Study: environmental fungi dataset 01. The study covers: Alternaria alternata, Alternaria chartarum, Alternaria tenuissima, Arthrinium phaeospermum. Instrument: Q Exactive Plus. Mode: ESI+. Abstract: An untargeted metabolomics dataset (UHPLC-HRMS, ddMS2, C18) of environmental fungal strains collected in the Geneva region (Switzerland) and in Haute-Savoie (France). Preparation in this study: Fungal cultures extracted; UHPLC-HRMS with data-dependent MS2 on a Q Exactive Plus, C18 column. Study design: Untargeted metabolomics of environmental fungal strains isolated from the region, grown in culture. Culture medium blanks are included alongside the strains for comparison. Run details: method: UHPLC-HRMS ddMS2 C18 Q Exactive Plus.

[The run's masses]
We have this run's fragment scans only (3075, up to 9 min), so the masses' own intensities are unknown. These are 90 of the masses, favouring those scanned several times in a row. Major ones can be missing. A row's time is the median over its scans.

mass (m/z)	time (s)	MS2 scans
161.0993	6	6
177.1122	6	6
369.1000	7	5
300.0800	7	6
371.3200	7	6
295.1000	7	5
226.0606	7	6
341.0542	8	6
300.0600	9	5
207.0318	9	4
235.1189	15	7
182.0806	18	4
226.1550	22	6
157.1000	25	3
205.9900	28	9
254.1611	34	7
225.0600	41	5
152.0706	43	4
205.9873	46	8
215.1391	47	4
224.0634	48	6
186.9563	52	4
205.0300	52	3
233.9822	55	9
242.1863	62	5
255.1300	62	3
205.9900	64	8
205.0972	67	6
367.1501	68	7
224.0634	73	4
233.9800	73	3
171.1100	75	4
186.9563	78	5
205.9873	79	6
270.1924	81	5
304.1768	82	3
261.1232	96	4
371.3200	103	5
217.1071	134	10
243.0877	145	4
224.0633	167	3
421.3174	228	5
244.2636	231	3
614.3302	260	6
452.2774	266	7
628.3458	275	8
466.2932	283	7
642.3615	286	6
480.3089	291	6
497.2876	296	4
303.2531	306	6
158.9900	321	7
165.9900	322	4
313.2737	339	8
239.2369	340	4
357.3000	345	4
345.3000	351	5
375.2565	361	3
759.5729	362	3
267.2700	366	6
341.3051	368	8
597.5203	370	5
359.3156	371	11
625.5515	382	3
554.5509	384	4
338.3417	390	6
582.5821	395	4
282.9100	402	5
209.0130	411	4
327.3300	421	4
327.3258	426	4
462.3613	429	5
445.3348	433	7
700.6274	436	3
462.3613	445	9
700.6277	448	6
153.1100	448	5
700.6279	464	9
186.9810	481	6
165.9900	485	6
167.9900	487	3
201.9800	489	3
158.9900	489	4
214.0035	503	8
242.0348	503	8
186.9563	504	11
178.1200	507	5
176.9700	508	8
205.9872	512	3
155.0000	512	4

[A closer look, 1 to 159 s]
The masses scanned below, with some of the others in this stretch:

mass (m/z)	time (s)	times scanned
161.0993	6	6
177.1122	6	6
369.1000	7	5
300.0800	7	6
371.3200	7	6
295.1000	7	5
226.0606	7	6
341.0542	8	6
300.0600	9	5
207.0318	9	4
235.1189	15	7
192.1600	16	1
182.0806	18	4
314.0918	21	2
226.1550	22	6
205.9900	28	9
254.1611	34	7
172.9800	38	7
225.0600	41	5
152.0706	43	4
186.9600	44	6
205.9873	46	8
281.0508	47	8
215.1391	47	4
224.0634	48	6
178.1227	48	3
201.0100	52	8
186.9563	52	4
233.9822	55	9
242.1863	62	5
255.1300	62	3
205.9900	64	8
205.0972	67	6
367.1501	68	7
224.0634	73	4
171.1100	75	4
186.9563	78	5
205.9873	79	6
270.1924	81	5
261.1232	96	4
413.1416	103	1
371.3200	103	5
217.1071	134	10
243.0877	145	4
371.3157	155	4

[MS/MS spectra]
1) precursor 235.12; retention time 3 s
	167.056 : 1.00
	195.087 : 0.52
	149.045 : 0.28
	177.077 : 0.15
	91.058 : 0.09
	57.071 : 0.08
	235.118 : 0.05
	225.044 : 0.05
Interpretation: Likely siloxane background ion. Confidence 0.95.

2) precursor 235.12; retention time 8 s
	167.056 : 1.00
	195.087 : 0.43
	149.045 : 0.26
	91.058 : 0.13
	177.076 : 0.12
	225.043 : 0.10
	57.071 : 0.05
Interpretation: Likely siloxane background ion. Confidence 0.95.

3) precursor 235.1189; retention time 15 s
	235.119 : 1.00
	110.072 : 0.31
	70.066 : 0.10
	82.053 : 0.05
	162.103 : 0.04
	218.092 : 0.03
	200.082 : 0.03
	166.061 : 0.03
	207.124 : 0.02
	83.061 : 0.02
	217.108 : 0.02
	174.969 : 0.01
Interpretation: C11H14N4O2, seen as [M+H]+. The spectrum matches Cyclo(his-pro), O=C1NC(Cc2cnc[nH]2)C(=O)N2CCCC12 (MSI level 2).
Assigned peaks: m/z 70.066 C4H8N+ | m/z 83.061 C4H7N2+ | m/z 110.072 C5H8N3+ | m/z 162.103 C9H12N3+ | m/z 166.061 C7H8N3O2+ | m/z 207.124 C10H15N4O+ | m/z 217.108 C11H13N4O+ | m/z 235.119 C11H15N4O2+ (precursor)

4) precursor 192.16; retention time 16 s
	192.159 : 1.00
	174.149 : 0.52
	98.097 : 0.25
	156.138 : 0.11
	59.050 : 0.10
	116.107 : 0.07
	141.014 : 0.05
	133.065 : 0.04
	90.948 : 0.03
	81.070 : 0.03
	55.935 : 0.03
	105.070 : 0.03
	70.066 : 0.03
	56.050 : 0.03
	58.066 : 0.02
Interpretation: Tentative: Triisopropanolamine (C9H21NO3, [M+H]+), CC(O)CN(CC(C)O)CC(C)O, or a close isomer.
Assigned peaks: m/z 59.050 C3H7O+ | m/z 81.070 C6H9+ | m/z 98.097 C6H12N+ | m/z 116.107 C6H14NO+ | m/z 156.138 C9H18NO+ | m/z 174.149 C9H20NO2+ | m/z 192.159 C9H22NO3+ (precursor)

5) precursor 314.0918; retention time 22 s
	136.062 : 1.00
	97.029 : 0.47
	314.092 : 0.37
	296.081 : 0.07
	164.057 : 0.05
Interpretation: Putatively 5'-Deoxy-5'-(methylsulfinyl)adenosine (C11H15N5O4S, [M+H]+): OC1C(CS(C)=O)OC(n2cnc3c(N)ncnc32)C1O.
Assigned peaks: m/z 97.029 C5H5O2+ | m/z 136.062 C5H6N5+ protonated adenine | m/z 164.057 C6H6N5O+ | m/z 314.092 C11H16N5O4S+ (precursor)

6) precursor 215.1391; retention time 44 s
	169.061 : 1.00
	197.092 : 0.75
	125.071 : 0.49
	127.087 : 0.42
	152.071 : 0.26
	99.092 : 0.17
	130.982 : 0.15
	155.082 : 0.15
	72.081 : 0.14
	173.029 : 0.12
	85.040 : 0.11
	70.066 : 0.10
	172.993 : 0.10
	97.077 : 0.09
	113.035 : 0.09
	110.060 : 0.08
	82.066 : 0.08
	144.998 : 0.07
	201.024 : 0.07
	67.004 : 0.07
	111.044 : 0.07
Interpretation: Formula: undetermined. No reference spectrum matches.

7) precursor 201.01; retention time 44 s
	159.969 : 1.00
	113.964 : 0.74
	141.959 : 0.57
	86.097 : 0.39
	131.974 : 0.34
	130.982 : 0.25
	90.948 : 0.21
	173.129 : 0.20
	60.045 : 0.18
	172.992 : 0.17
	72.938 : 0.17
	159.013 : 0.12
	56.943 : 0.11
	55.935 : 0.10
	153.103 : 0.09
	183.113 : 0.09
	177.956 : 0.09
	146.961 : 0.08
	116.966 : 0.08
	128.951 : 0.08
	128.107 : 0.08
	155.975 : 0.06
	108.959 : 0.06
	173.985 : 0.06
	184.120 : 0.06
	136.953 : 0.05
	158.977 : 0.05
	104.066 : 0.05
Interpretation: Likely inorganic or metal-containing ion. Confidence 0.80.

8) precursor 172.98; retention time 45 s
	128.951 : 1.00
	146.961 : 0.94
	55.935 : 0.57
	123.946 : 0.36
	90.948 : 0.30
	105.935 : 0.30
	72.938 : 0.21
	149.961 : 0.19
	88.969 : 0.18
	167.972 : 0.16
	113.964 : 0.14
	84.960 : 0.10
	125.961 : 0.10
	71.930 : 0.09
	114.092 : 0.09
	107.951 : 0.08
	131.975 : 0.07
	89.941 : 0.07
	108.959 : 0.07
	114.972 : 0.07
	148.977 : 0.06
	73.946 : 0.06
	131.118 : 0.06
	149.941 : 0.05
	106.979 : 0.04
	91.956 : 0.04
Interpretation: Likely inorganic or metal-containing ion. Confidence 0.80.

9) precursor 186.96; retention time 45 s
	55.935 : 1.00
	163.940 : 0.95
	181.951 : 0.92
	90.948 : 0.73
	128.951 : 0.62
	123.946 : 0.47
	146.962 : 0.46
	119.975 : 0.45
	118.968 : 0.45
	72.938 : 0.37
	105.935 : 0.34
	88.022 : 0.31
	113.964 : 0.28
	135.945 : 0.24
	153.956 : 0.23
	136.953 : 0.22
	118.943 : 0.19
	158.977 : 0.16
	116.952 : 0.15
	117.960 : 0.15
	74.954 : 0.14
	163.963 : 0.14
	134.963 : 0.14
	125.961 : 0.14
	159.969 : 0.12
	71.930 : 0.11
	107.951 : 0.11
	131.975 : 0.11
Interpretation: Likely inorganic or metal-containing ion. Confidence 0.80.

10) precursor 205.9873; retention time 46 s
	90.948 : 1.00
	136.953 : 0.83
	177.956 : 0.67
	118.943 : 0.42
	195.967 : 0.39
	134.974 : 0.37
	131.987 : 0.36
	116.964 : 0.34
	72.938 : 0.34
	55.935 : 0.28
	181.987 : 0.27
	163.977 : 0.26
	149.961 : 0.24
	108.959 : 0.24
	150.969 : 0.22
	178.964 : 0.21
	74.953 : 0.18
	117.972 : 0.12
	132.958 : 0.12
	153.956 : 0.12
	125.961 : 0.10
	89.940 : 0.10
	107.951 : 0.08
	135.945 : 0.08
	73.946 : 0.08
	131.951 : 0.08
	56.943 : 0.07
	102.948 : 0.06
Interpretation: Likely inorganic or metal-containing ion. Confidence 0.80.

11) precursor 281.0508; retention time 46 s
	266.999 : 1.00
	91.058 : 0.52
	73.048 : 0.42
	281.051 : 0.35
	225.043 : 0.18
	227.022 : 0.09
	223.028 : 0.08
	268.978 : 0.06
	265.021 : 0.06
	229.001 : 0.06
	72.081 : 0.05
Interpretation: Likely siloxane background ion. Confidence 0.95.

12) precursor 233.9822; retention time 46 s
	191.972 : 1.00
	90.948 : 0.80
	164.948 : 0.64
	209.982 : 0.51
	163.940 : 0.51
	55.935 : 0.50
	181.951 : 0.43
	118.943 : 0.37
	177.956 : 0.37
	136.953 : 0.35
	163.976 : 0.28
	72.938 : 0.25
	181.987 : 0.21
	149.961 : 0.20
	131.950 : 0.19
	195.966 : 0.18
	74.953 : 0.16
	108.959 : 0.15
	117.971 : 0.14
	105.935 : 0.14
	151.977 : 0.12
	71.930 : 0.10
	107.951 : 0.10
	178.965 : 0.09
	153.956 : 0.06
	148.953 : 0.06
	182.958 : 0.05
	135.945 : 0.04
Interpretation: Likely inorganic or metal-containing ion. Confidence 0.80.

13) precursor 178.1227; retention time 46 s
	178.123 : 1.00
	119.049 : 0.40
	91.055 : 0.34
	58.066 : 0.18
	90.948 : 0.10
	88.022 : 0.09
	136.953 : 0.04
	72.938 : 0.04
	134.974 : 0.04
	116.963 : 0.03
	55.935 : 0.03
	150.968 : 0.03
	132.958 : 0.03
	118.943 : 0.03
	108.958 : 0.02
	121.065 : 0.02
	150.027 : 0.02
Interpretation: Formula: undetermined. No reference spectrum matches.

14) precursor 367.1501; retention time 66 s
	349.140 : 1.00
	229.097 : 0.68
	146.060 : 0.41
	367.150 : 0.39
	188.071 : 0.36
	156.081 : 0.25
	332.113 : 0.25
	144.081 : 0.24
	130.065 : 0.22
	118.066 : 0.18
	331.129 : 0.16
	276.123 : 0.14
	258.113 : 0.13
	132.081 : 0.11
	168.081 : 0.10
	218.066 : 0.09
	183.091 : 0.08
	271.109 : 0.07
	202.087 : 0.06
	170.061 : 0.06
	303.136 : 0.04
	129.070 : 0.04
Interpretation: C17H23N2O7+ fits the precursor's mass; [M+H]+ of C17H22N2O7. Structure not assigned.
Assigned peaks: m/z 118.066 C8H8N+ | m/z 129.070 C10H9+ | m/z 130.065 C9H8N+ | m/z 132.081 C9H10N+ | m/z 144.081 C10H10N+ | m/z 146.060 C9H8NO+ | m/z 156.081 C11H10N+ | m/z 168.081 C12H10N+ | m/z 170.061 C11H8NO+ | m/z 183.091 C12H11N2+ | m/z 188.071 C11H10NO2+ | m/z 202.087 C12H12NO2+ | m/z 218.066 C8H12NO6+ | m/z 229.097 C13H13N2O2+ | m/z 258.113 C15H16NO3+ | m/z 271.109 C15H15N2O3+ | m/z 276.123 C15H18NO4+ | m/z 331.129 C17H19N2O5+ | m/z 332.113 C17H18NO6+ | m/z 349.140 C17H21N2O6+ | m/z 367.150 C17H23N2O7+ (precursor)

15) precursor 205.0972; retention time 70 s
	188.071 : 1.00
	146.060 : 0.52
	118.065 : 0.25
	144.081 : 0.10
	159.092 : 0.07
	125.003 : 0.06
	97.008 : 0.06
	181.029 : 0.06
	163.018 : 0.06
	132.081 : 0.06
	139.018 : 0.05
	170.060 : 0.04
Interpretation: C11H12N2O2, seen as [M+H]+. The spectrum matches Tryptophan, NC(Cc1c[nH]c2ccccc12)C(=O)O (MSI level 2). The spectrum does not separate it from O=C(O)CNCc1c[nH]c2ccccc12.
Assigned peaks: m/z 118.065 C8H8N+ | m/z 132.081 C9H10N+ | m/z 144.081 C10H10N+ | m/z 146.060 C9H8NO+ | m/z 159.092 C10H11N2+ | m/z 170.060 C11H8NO+ | m/z 188.071 C11H10NO2+

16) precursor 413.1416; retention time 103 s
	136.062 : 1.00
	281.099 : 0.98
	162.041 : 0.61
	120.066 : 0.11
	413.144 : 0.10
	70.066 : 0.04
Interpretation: [M+H]+ of C15H20N6O8. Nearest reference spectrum N6-Threonylcarbamoyladenosine, CC(O)C(NC(=O)Nc1ncnc2c1ncn2C1OC(CO)C(O)C1O)C(=O)O; the fit is partial, so an isomer is as likely.
Assigned peaks: m/z 120.066 C4H10NO3+ | m/z 136.062 C5H6N5+ | m/z 413.144 C15H21N6O8+ (precursor)

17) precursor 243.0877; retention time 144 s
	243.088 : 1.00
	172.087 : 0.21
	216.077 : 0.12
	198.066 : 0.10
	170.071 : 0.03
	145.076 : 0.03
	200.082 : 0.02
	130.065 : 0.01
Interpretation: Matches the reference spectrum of lumichrome. Formula C12H10N4O2, ion [M+H]+, structure c1(C)cc2nc3nc(O)nc(O)c3nc2cc1C. No standard was run, so an isomer is possible.
Assigned peaks: m/z 130.065 C9H8N+ | m/z 145.076 C9H9N2+ | m/z 170.071 C10H8N3+ | m/z 172.087 C10H10N3+ | m/z 198.066 C11H8N3O+ | m/z 200.082 C11H10N3O+ | m/z 216.077 C11H10N3O2+ | m/z 243.088 C12H11N4O2+ (precursor)

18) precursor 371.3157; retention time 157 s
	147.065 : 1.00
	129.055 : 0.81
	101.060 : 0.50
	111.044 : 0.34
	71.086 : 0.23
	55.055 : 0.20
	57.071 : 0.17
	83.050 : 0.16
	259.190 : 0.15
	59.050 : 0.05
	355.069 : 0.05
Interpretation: C22H42O4, seen as [M+H]+. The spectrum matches Di(2-ethylhexyl) adipate, CCCCC(CC)COC(=O)CCCCC(=O)OCC(CC)CCCC (MSI level 2).
Assigned peaks: m/z 55.055 C4H7+ | m/z 57.071 C4H9+ (*CCCC) | m/z 59.050 C3H7O+ | m/z 71.086 C5H11+ | m/z 83.050 C5H7O+ | m/z 101.060 C5H9O2+ | m/z 111.044 C6H7O2+ | m/z 129.055 C6H9O3+ | m/z 147.065 C6H11O4+ | m/z 259.190 C14H27O4+ (*OC(=O)CCCCC(=O)OCC(CC)CCCC)

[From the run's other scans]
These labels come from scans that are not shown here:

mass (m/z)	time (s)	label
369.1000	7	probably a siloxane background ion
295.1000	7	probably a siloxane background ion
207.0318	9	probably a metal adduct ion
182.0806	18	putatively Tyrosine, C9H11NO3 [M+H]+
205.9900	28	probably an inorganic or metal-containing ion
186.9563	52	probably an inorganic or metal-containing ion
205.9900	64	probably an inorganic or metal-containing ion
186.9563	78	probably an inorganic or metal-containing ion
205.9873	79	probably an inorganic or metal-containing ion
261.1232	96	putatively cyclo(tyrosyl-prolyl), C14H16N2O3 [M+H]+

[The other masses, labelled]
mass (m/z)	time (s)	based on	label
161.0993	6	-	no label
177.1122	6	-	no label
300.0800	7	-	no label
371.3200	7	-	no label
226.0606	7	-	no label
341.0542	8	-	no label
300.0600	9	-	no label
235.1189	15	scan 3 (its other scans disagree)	putatively Cyclo(his-pro), C11H14N4O2 [M+H]+
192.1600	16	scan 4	tentatively Triisopropanolamine or an isomer, C9H21NO3 [M+H]+, usually a lab contaminant
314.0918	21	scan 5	putatively 5'-Deoxy-5'-(methylsulfinyl)adenosine, C11H15N5O4S [M+H]+
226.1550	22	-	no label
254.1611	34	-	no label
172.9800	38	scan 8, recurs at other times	probably an inorganic or metal-containing ion (perhaps background, or a peak's tail)
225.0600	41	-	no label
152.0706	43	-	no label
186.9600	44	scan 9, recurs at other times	probably an inorganic or metal-containing ion (perhaps background, or a peak's tail)
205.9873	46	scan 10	probably an inorganic or metal-containing ion
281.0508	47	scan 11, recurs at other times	probably a siloxane background ion (perhaps background, or a peak's tail)
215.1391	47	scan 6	no label
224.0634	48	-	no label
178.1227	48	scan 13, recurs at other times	no label (perhaps background, or a peak's tail)
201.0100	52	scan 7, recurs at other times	probably an inorganic or metal-containing ion (perhaps background, or a peak's tail)
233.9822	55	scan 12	probably an inorganic or metal-containing ion
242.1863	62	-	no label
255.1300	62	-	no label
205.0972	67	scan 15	putatively Tryptophan or an isomer, C11H12N2O2 [M+H]+
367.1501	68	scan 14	probably C17H22N2O7 [M+H]+
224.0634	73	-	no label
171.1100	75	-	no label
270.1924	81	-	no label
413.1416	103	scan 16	tentatively N6-Threonylcarbamoyladenosine or an isomer, C15H20N6O8 [M+H]+
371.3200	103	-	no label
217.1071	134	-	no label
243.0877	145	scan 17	putatively lumichrome, C12H10N4O2 [M+H]+
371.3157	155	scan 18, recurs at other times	putatively Di(2-ethylhexyl) adipate, C22H42O4 [M+H]+, usually a lab contaminant (perhaps background, or a peak's tail)